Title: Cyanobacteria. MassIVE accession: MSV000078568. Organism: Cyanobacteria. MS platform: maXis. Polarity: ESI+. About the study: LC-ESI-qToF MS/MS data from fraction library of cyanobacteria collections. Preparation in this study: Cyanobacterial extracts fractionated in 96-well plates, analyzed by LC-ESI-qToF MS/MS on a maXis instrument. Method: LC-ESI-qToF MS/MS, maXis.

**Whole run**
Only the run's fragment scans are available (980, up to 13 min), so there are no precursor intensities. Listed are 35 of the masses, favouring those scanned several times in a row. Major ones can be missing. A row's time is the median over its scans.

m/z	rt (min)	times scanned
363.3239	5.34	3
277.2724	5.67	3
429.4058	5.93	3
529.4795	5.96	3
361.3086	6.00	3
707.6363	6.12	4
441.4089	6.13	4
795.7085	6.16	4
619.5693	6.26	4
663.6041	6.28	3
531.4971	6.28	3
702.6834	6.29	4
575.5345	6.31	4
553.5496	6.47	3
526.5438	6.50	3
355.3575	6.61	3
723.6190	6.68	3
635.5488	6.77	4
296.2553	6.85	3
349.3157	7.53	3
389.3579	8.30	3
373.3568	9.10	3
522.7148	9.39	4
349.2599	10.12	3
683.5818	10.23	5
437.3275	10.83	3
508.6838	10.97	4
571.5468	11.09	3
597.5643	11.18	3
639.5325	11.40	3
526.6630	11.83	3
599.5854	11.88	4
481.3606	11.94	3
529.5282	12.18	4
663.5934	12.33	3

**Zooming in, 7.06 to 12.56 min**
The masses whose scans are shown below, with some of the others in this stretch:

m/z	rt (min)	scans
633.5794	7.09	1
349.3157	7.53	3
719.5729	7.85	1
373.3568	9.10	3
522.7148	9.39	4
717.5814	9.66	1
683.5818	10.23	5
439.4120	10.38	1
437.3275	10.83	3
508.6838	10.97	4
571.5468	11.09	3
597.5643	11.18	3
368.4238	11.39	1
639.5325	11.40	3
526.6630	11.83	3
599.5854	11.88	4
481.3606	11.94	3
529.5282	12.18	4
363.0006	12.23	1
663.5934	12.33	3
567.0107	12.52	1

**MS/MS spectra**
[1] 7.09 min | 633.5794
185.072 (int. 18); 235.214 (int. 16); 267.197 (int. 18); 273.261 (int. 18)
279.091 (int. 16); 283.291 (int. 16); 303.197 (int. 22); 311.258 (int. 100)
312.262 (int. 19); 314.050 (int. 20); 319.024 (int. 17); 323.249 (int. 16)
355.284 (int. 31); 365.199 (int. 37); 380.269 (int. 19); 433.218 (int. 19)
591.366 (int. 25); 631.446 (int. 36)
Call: Ion formula probably C41H77O4+.

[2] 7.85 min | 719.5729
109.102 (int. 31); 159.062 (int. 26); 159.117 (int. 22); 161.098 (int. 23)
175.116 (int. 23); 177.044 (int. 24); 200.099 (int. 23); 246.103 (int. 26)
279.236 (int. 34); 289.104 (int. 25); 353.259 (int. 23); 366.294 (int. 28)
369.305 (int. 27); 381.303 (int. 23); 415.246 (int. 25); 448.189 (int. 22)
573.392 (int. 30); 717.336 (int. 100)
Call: Ion formula probably C46H75N2O4+. Another ion of the same compound would help confirm this.

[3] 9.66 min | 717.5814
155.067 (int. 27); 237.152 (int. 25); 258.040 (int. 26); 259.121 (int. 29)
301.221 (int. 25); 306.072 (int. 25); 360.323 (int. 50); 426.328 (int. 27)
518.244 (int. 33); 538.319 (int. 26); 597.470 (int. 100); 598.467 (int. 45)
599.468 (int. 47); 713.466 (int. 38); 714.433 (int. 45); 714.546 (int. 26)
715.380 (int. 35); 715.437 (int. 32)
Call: Ion formula probably C43H82KO5+. Another ion of the same compound would help confirm this.

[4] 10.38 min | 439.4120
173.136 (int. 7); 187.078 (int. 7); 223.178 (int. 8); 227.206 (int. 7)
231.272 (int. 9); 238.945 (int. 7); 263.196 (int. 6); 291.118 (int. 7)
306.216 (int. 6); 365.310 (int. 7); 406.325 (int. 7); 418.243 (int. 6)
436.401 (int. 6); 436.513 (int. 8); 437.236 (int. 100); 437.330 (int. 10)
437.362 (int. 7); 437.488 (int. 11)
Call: Ion formula probably C28H55O3+. This scan alone may not settle the call. Much of the strong signal is not assigned to this ion.

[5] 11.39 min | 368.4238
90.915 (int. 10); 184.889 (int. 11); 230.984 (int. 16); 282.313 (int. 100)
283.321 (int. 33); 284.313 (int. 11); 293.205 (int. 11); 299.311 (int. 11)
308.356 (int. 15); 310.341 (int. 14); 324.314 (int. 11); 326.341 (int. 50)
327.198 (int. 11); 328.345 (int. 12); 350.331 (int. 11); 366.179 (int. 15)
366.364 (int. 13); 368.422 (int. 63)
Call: Ion formula probably C25H54N+.

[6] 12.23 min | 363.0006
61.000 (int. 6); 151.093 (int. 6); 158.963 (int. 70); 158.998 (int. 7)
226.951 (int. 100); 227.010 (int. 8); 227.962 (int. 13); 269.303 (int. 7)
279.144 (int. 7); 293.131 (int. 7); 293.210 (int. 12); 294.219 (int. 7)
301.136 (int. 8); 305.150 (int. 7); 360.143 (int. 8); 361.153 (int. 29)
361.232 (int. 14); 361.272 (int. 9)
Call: Likely inorganic or metal-containing ion. Confidence 0.80.

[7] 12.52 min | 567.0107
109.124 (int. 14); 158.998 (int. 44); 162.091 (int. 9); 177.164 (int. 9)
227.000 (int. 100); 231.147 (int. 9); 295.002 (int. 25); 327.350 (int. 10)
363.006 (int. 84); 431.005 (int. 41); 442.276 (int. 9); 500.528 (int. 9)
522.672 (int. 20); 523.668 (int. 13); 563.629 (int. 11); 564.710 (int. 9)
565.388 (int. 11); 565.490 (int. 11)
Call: Likely inorganic or metal-containing ion. This scan alone may not settle the call. Confidence 0.61.

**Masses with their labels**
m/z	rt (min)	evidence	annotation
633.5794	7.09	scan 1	tentatively C41H77O4+
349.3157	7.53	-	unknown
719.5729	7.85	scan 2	tentatively C46H75N2O4+
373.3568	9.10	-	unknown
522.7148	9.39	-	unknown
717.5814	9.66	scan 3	tentatively C43H82KO5+
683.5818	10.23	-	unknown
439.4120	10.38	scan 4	tentatively C28H55O3+ (the spectrum may be mixed)
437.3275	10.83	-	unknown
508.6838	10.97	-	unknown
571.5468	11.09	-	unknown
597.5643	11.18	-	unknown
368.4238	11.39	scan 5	tentatively C25H54N+
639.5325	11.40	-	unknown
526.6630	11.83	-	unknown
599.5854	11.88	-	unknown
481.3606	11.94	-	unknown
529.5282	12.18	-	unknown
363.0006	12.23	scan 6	probably an inorganic or metal-containing ion
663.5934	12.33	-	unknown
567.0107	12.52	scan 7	probably an inorganic or metal-containing ion